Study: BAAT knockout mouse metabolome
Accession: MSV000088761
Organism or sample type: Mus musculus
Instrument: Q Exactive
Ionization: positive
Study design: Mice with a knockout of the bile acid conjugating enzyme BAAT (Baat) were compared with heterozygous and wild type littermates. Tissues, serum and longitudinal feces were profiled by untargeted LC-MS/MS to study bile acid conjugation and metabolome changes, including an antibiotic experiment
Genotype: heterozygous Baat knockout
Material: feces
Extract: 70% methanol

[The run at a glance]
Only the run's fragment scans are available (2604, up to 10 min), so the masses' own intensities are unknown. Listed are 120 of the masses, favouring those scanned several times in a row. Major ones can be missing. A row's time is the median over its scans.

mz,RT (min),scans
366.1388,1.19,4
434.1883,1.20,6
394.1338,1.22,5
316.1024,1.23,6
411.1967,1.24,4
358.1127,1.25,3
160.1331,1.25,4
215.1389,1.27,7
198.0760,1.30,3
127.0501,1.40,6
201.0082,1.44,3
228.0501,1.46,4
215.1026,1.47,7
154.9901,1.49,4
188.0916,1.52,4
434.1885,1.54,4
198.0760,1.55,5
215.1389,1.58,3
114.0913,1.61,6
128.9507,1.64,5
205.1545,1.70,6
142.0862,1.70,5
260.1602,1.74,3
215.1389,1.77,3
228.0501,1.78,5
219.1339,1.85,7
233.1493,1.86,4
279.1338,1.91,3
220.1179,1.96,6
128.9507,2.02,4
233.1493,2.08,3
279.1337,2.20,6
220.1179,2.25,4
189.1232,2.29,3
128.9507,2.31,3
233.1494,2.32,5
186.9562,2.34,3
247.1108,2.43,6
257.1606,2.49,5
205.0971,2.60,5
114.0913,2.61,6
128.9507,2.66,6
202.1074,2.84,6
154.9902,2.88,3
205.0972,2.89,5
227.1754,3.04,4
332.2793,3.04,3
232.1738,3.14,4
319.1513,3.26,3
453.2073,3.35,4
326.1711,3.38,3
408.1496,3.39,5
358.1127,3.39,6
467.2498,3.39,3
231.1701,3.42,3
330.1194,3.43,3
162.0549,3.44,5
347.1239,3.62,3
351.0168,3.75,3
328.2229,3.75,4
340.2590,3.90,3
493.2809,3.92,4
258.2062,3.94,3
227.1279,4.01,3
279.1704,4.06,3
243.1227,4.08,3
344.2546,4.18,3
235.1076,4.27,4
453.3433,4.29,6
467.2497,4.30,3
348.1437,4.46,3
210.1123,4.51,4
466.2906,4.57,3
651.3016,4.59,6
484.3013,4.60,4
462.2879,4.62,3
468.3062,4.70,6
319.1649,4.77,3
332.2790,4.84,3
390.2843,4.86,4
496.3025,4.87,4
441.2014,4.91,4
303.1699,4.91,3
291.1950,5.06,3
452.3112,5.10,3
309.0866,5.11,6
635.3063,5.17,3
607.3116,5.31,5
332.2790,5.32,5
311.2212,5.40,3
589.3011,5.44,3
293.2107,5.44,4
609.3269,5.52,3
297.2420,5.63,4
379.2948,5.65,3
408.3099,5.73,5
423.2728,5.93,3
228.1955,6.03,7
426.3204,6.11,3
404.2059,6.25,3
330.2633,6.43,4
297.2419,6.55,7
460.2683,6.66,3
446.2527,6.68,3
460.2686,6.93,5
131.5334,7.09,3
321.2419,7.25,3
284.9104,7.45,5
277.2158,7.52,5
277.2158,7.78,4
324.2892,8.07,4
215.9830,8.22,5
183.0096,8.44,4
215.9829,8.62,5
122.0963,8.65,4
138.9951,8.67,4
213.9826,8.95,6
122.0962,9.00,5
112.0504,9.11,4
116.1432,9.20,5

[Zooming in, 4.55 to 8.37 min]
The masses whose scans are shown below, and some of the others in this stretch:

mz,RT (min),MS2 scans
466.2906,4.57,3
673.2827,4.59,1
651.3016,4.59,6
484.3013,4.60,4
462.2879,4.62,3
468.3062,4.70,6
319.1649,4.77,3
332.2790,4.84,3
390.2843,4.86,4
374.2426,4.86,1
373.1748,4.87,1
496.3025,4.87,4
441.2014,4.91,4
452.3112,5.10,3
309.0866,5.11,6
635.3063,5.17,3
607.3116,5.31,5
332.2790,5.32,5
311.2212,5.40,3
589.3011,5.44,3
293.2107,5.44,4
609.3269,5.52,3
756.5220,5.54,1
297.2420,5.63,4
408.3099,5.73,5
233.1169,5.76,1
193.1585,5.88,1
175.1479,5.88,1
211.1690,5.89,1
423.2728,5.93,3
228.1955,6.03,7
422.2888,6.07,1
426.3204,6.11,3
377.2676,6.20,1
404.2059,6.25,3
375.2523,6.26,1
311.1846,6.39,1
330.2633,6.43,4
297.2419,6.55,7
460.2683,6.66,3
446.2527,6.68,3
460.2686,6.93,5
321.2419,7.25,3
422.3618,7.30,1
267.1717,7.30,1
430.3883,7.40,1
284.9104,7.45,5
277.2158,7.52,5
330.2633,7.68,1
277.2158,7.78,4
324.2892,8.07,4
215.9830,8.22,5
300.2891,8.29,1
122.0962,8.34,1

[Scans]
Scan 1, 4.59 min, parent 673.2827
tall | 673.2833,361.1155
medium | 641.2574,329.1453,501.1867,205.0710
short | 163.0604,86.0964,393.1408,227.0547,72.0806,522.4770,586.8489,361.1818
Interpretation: Ion C34H42N4NaO9+, likely [M+Na]+ of C34H42N4O9; structure open.
Fragment ions:
  m/z 72.0806 C4H10N+
  m/z 86.0964 C5H12N+
  m/z 227.0547 C10H11O6+
  m/z 329.1453 C13H21N4O6+
  m/z 361.1155 C19H18N2NaO4+
  m/z 641.2574 C33H38N4NaO8+ (loss of CH4O)
  m/z 673.2833 C34H42N4NaO9+ (precursor)

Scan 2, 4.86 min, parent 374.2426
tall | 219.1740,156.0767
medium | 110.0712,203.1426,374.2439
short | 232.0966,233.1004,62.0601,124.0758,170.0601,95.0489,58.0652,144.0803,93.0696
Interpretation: Ion C21H32N3O3+, likely [M+H]+ of C21H31N3O3; structure open. Likely class: Carboxylic acids and derivatives.
Possible structures for C21H31N3O3 [M+H]+ (probability):
  CC(C)(C)c1cc(CNC(Cc2cnc[nH]2)C(=O)O)cc(C(C)(C)C)c1O (in silico): 0.20
  other: 0.80
Fragment ions:
  m/z 58.0652 C3H8N+
  m/z 62.0601 C2H8NO+
  m/z 95.0489 C6H7O+
  m/z 110.0712 C5H8N3+
  m/z 124.0758 C7H10NO+
  m/z 156.0767 C6H10N3O2+
  m/z 170.0601 C11H8NO+
  m/z 203.1426 C14H19O+ (loss of C7H13N3O2)
  m/z 219.1740 C15H23O+ (loss of C6H9N3O2)
  m/z 232.0966 C13H14NO3+ (loss of C8H18N2)
  m/z 374.2439 C21H32N3O3+ (precursor)

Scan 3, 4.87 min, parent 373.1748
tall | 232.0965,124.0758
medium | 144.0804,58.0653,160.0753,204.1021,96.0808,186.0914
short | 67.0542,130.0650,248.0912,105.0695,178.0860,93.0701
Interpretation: Ion C20H25N2O5+; neutral C20H24N2O5, RDBE 10; structure open.
Fragment ions:
  m/z 58.0653 C3H8N+
  m/z 67.0542 C5H7+
  m/z 93.0701 C7H9+
  m/z 96.0808 C6H10N+
  m/z 105.0695 C8H9+
  m/z 124.0758 C7H10NO+
  m/z 130.0650 C9H8N+
  m/z 144.0804 C10H10N+
  m/z 160.0753 C10H10NO+
  m/z 178.0860 C10H12NO2+ (loss of C10H13NO3)
  m/z 186.0914 C12H12NO+ (loss of C8H13NO4)
  m/z 204.1021 C12H14NO2+ (loss of C8H11NO3)
  m/z 232.0965 C13H14NO3+ (loss of C7H11NO2)
  m/z 248.0912 C13H14NO4+ (loss of C7H11NO)

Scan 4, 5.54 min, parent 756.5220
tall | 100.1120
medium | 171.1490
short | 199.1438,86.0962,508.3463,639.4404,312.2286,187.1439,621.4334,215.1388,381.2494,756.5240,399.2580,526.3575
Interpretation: Ion C37H70N7O9+, likely [M+H]+ of C37H69N7O9; structure open. Likely class: Carboxylic acids and derivatives.
Fragment ions:
  m/z 86.0962 C5H12N+
  m/z 100.1120 C6H14N+
  m/z 171.1490 C9H19N2O+
  m/z 187.1439 C9H19N2O2+
  m/z 199.1438 C10H19N2O2+
  m/z 215.1388 C10H19N2O3+
  m/z 312.2286 C16H30N3O3+
  m/z 381.2494 C19H33N4O4+
  m/z 756.5240 C37H70N7O9+ (precursor)

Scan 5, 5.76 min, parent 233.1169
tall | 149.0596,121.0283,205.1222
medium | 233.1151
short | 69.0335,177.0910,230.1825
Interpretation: Composition C14H17O3+; not identified further.
Fragment ions:
  m/z 69.0335 C4H5O+ (loss of C10H12O2)
  m/z 121.0283 C7H5O2+ (loss of C7H12O)
  m/z 149.0596 C9H9O2+ (loss of C5H8O)
  m/z 177.0910 C11H13O2+ (loss of C3H4O)
  m/z 205.1222 C13H17O2+ (loss of CO)
  m/z 233.1151 C14H17O3+ (precursor)

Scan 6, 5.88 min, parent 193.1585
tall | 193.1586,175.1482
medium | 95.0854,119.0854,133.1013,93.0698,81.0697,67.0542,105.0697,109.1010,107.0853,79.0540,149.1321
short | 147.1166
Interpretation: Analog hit: 12-Hydroxy lauric acid | O=C(O)CCCCCCCCCCCO | [M+H-2H2O]+ | delta +12.0000 | +C. Ion formula C13H21O+.
Fragment ions:
  m/z 67.0542 C5H7+ (loss of C8H14O)
  m/z 79.0540 C6H7+ (loss of C7H14O)
  m/z 81.0697 C6H9+ (loss of C7H12O)
  m/z 93.0698 C7H9+ (loss of C6H12O)
  m/z 95.0854 C7H11+ (loss of C6H10O)
  m/z 105.0697 C8H9+ (loss of C5H12O)
  m/z 107.0853 C8H11+ (loss of C5H10O)
  m/z 109.1010 C8H13+ (loss of C5H8O)
  m/z 119.0854 C9H11+ (loss of C4H10O)
  m/z 133.1013 C10H13+ (loss of C3H8O)
  m/z 147.1166 C11H15+ (loss of C2H6O)
  m/z 149.1321 C11H17+ (loss of C2H4O)
  m/z 175.1482 C13H19+ (loss of H2O)
  m/z 193.1586 C13H21O+ (precursor)

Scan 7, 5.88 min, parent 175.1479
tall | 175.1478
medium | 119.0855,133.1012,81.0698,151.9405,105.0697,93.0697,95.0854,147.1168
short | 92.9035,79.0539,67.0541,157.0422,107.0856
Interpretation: Composition C13H19+; not identified further. Possibly formed in the source.
Fragment ions:
  m/z 67.0541 C5H7+ (loss of C8H12)
  m/z 79.0539 C6H7+ (loss of C7H12)
  m/z 81.0698 C6H9+ (loss of C7H10)
  m/z 93.0697 C7H9+ (loss of C6H10)
  m/z 95.0854 C7H11+ (loss of C6H8)
  m/z 105.0697 C8H9+ (loss of C5H10)
  m/z 107.0856 C8H11+ (loss of C5H8)
  m/z 119.0855 C9H11+ (loss of C4H8)
  m/z 133.1012 C10H13+ (loss of C3H6)
  m/z 147.1168 C11H15+ (loss of C2H4)
  m/z 175.1478 C13H19+ (precursor)

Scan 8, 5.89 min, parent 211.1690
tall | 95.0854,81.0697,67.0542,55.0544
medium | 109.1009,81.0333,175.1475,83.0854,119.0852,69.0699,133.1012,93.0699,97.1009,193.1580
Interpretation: Likely the lipid FA 13:1;O (C13H24O3, [M+H-H2O]+).
Fragment ions:
  m/z 55.0544 C4H7+ (loss of C9H16O2)
  m/z 67.0542 C5H7+ (loss of C8H16O2)
  m/z 69.0699 C5H9+ (loss of C8H14O2)
  m/z 81.0333 C5H5O+ (loss of C8H18O)
  m/z 81.0697 C6H9+ (loss of C7H14O2)
  m/z 83.0854 C6H11+ (loss of C7H12O2)
  m/z 93.0699 C7H9+ (loss of C6H14O2)
  m/z 95.0854 C7H11+ (loss of C6H12O2)
  m/z 97.1009 C7H13+ (loss of C6H10O2)
  m/z 109.1009 C8H13+ (loss of C5H10O2)
  m/z 133.1012 C10H13+
  m/z 175.1475 C13H19+ (loss of 2 H2O)
  m/z 193.1580 C13H21O+ (loss of H2O)

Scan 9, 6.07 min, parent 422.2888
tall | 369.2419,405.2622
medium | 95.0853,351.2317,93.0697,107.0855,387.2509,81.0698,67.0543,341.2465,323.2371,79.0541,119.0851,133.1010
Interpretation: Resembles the [M+NH4]+ spectrum of 12-Ketolithocholic acid (CC(CCC(=O)O)C1CCC2C3CCC4CC(O)CCC4(C)C3CC(=O)C12C, m/z 408.3108); the precursor differs by +O -H2. So [M+NH4]+ of C24H36O5. The link is tentative.
Fragment ions:
  m/z 67.0543 C5H7+
  m/z 79.0541 C6H7+
  m/z 81.0698 C6H9+
  m/z 93.0697 C7H9+
  m/z 95.0853 C7H11+
  m/z 107.0855 C8H11+
  m/z 119.0851 C9H11+
  m/z 133.1010 C10H13+
  m/z 323.2371 C23H31O+
  m/z 351.2317 C24H31O2+
  m/z 369.2419 C24H33O3+ (loss of 2 H2O + NH3)
  m/z 405.2622 C24H37O5+ (loss of NH3)

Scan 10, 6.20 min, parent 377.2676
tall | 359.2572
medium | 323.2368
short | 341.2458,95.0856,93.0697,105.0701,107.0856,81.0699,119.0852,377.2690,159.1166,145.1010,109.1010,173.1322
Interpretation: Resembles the [M+H-H2O]+ spectrum of aphidicolin (CC1(CO)C(O)CCC2(C)C1CCC1CC3CC12CCC3(O)CO, m/z 321.2424); the precursor differs by +C3H4O. That gives C23H37O4+. The scaffold is a hypothesis.
Fragment ions:
  m/z 81.0699 C6H9+
  m/z 93.0697 C7H9+
  m/z 95.0856 C7H11+
  m/z 105.0701 C8H9+
  m/z 107.0856 C8H11+
  m/z 109.1010 C8H13+
  m/z 119.0852 C9H11+
  m/z 145.1010 C11H13+
  m/z 159.1166 C12H15+
  m/z 173.1322 C13H17+
  m/z 323.2368 C23H31O+ (loss of 3 H2O)
  m/z 359.2572 C23H35O3+ (loss of H2O)
  m/z 377.2690 C23H37O4+ (precursor)

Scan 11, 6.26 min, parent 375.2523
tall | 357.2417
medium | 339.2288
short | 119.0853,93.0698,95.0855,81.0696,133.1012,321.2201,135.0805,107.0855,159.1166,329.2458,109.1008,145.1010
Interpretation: Ion C23H35O4+, likely [M+H]+ of C23H34O4; structure open.
Possible structures for C23H34O4 [M+H]+ (probability):
  Digitoxigenin, CC12CCC(O)CC1CCC1C2CCC2(C)C(C3=CC(=O)OC3)CCC12O: 0.08
  CC12CCC(O)CC1CCC1C2CCC2(C)C1CC(O)C2C1=CC(=O)OC1: 0.07
  CC12CCC(O)CC1CCC1C2CCC2(C)C(C3=CCOC3=O)CCC12O: 0.04
  CC12CCC(O)CC1CCC1C2CCC2(C)C3CCC12OC1OC(=O)CC13: 0.03
  other: 0.78
Fragment ions:
  m/z 81.0696 C6H9+
  m/z 93.0698 C7H9+
  m/z 95.0855 C7H11+
  m/z 107.0855 C8H11+
  m/z 109.1008 C8H13+
  m/z 119.0853 C9H11+
  m/z 133.1012 C10H13+
  m/z 135.0805 C9H11O+
  m/z 145.1010 C11H13+
  m/z 159.1166 C12H15+
  m/z 321.2201 C23H29O+ (loss of 3 H2O)
  m/z 357.2417 C23H33O3+ (loss of H2O)

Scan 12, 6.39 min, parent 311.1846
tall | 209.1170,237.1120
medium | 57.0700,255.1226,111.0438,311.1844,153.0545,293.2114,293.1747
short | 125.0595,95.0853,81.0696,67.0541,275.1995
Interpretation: Composition C17H27O5+; not identified further.
Fragment ions:
  m/z 57.0700 C4H9+
  m/z 67.0541 C5H7+
  m/z 81.0696 C6H9+
  m/z 95.0853 C7H11+
  m/z 111.0438 C6H7O2+
  m/z 125.0595 C7H9O2+ (loss of C10H18O3)
  m/z 153.0545 C8H9O3+ (loss of C9H18O2)
  m/z 209.1170 C12H17O3+ (loss of C5H10O2)
  m/z 237.1120 C13H17O4+ (loss of C4H10O)
  m/z 255.1226 C13H19O5+ (loss of C4H8)
  m/z 293.1747 C17H25O4+ (loss of H2O)
  m/z 311.1844 C17H27O5+ (precursor)

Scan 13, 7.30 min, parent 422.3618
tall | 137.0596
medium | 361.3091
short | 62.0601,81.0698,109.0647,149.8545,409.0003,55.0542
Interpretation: Best ion formula, uncertain: C26H48NO3+.
Fragment ions:
  m/z 55.0542 C4H7+
  m/z 62.0601 C2H8NO+
  m/z 81.0698 C6H9+
  m/z 109.0647 C7H9O+
  m/z 137.0596 C8H9O2+
  m/z 361.3091 C24H41O2+ (loss of C2H7NO)

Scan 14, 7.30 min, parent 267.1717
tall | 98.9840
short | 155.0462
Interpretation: Tributyl phosphate, CCCCOP(=O)(OCCCC)OCCCC; C12H27O4P, [M+H]+. No standard was run. Likely class: Organic phosphoric acids and derivatives.
Possible structures for C12H27O4P [M+H]+ (probability):
  Tributyl phosphate, CCCCOP(=O)(OCCCC)OCCCC: 0.91
  other: 0.09
Fragment ions:
  m/z 98.9840 H4O4P+ (loss of C12H24)
  m/z 155.0462 C4H12O4P+ (loss of C8H16)

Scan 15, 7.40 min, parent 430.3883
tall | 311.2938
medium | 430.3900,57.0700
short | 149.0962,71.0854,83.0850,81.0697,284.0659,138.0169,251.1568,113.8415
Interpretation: Composition C25H52NO4+; not identified further. Likely class: Fatty Acyls.
Fragment ions:
  m/z 57.0700 C4H9+
  m/z 71.0854 C5H11+
  m/z 81.0697 C6H9+
  m/z 83.0850 C6H11+
  m/z 149.0962 C10H13O+
  m/z 311.2938 C20H39O2+ (loss of C5H13NO2)
  m/z 430.3900 C25H52NO4+ (precursor)

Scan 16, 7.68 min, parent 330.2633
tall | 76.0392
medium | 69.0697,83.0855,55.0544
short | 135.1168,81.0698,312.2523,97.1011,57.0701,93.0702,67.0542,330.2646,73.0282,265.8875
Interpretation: Ion C18H36NO4+, likely [M+H]+ of C18H35NO4; structure open. Likely class: Carboxylic acids and derivatives.
Possible structures for C18H35NO4 [M+H]+ (probability):
  3-hydroxyhexadecanoyl glycine, CCCCCCCCCCCCCC(O)CC(=O)NCC(=O)O: 0.12
  O=C(O)CNC(=O)CCCCCCCCCCCCCCCO (in silico): 0.07
  other: 0.81
Fragment ions:
  m/z 55.0544 C4H7+
  m/z 57.0701 C4H9+
  m/z 67.0542 C5H7+
  m/z 69.0697 C5H9+
  m/z 73.0282 C3H5O2+
  m/z 76.0392 C2H6NO2+
  m/z 81.0698 C6H9+
  m/z 83.0855 C6H11+
  m/z 93.0702 C7H9+
  m/z 97.1011 C7H13+
  m/z 135.1168 C10H15+
  m/z 312.2523 C18H34NO3+ (loss of H2O)
  m/z 330.2646 C18H36NO4+ (precursor)

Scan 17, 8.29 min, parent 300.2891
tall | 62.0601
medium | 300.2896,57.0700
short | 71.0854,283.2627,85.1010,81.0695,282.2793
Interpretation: Putatively Palmitoylethanolamide (C18H37NO2, [M+H]+): C(=O)(CCCCCCCCCCCCCCC)NCCO In shorthand, NAE 16:0. Chain, branch and double-bond positions are not determined. (Organic acids and derivatives > Carboximidic acids and derivatives).
Fragment ions:
  m/z 57.0700 C4H9+
  m/z 62.0601 C2H8NO+
  m/z 71.0854 C5H11+
  m/z 81.0695 C6H9+
  m/z 85.1010 C6H13+
  m/z 282.2793 C18H36NO+ (loss of H2O)
  m/z 283.2627 C18H35O2+ (loss of NH3)
  m/z 300.2896 C18H38NO2+ (precursor)

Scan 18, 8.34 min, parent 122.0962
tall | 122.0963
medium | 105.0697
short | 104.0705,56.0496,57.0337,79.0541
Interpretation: Ion C8H12N+, likely [M+H]+ of C8H11N; structure open.
Possible structures for C8H11N [M+H]+ (probability):
  Phenethylamine, NCCc1ccccc1: 0.34
  Phenylethylamine, CC(N)c1ccccc1: 0.04
  2,3-Xylidine, Cc1cccc(N)c1C: 0.04
  other: 0.58
Fragment ions:
  m/z 56.0496 C3H6N+ (loss of C5H6)
  m/z 79.0541 C6H7+ (loss of C2H5N)
  m/z 105.0697 C8H9+ (loss of NH3)
  m/z 122.0963 C8H12N+ (precursor)

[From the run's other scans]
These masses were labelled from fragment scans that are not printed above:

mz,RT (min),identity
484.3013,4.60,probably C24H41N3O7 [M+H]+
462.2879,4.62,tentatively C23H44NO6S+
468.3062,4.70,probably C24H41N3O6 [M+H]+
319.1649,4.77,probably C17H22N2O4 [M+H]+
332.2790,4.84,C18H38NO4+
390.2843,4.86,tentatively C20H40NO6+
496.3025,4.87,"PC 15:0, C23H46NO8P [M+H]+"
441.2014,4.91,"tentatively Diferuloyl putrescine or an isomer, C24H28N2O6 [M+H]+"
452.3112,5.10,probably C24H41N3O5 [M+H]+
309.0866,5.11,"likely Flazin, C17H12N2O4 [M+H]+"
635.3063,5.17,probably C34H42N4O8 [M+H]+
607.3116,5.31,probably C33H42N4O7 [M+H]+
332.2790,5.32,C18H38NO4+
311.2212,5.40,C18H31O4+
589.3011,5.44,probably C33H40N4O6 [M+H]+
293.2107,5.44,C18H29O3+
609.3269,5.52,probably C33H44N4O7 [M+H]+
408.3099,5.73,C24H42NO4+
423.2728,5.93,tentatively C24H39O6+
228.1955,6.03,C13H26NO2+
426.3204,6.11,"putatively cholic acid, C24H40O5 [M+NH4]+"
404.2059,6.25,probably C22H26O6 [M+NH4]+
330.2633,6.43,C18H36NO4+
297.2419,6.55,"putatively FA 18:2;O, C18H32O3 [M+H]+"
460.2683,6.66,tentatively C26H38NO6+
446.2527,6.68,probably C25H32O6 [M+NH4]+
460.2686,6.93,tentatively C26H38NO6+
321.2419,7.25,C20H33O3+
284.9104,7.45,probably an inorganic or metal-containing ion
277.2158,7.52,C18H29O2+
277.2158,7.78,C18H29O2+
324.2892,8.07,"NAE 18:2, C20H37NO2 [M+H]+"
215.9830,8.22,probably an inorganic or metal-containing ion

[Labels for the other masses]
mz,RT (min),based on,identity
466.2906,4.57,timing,probably [M+H-H2O]+ of the molecule that gives 484.3013 (C24H41N3O7)
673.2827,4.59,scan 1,probably C34H42N4O9 [M+Na]+
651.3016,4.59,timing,probably [M+H]+ of the molecule that gives 673.2827 (C34H42N4O9)
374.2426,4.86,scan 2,probably C21H31N3O3 [M+H]+
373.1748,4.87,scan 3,C20H25N2O5+
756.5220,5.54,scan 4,probably C37H69N7O9 [M+H]+
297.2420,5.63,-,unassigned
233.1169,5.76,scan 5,C14H17O3+
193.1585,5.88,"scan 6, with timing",probably [M+H-2H2O]+ of the molecule that gives 211.1690 (likely FA 13:1;O)
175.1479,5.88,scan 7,C13H19+
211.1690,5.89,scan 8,"likely FA 13:1;O, C13H24O3 [M+H-H2O]+"
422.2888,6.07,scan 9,probably C24H36O5 [M+NH4]+
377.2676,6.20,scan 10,C23H37O4+
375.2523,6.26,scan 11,probably C23H34O4 [M+H]+
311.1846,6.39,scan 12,C17H27O5+
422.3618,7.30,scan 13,tentatively C26H48NO3+
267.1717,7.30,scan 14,"Tributyl phosphate, C12H27O4P [M+H]+, usually a lab contaminant"
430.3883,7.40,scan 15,C25H52NO4+
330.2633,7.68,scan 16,probably C18H35NO4 [M+H]+
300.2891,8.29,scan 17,"putatively Palmitoylethanolamide or an isomer, C18H37NO2 [M+H]+"
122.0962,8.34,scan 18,probably C8H11N [M+H]+

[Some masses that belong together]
- At 4.59 min, 2 masses probably come from one molecule, C34H42N4O9: 673.2827 [M+Na]+ and 651.3016 [M+H]+.
- At 4.60 min, 2 masses probably come from one molecule, C24H41N3O7: 484.3013 [M+H]+ and 466.2906 [M+H-H2O]+.
- At 5.89 min, 2 masses probably come from one molecule, likely FA 13:1;O (C13H24O3): 211.1690 [M+H-H2O]+ and 193.1585 [M+H-2H2O]+.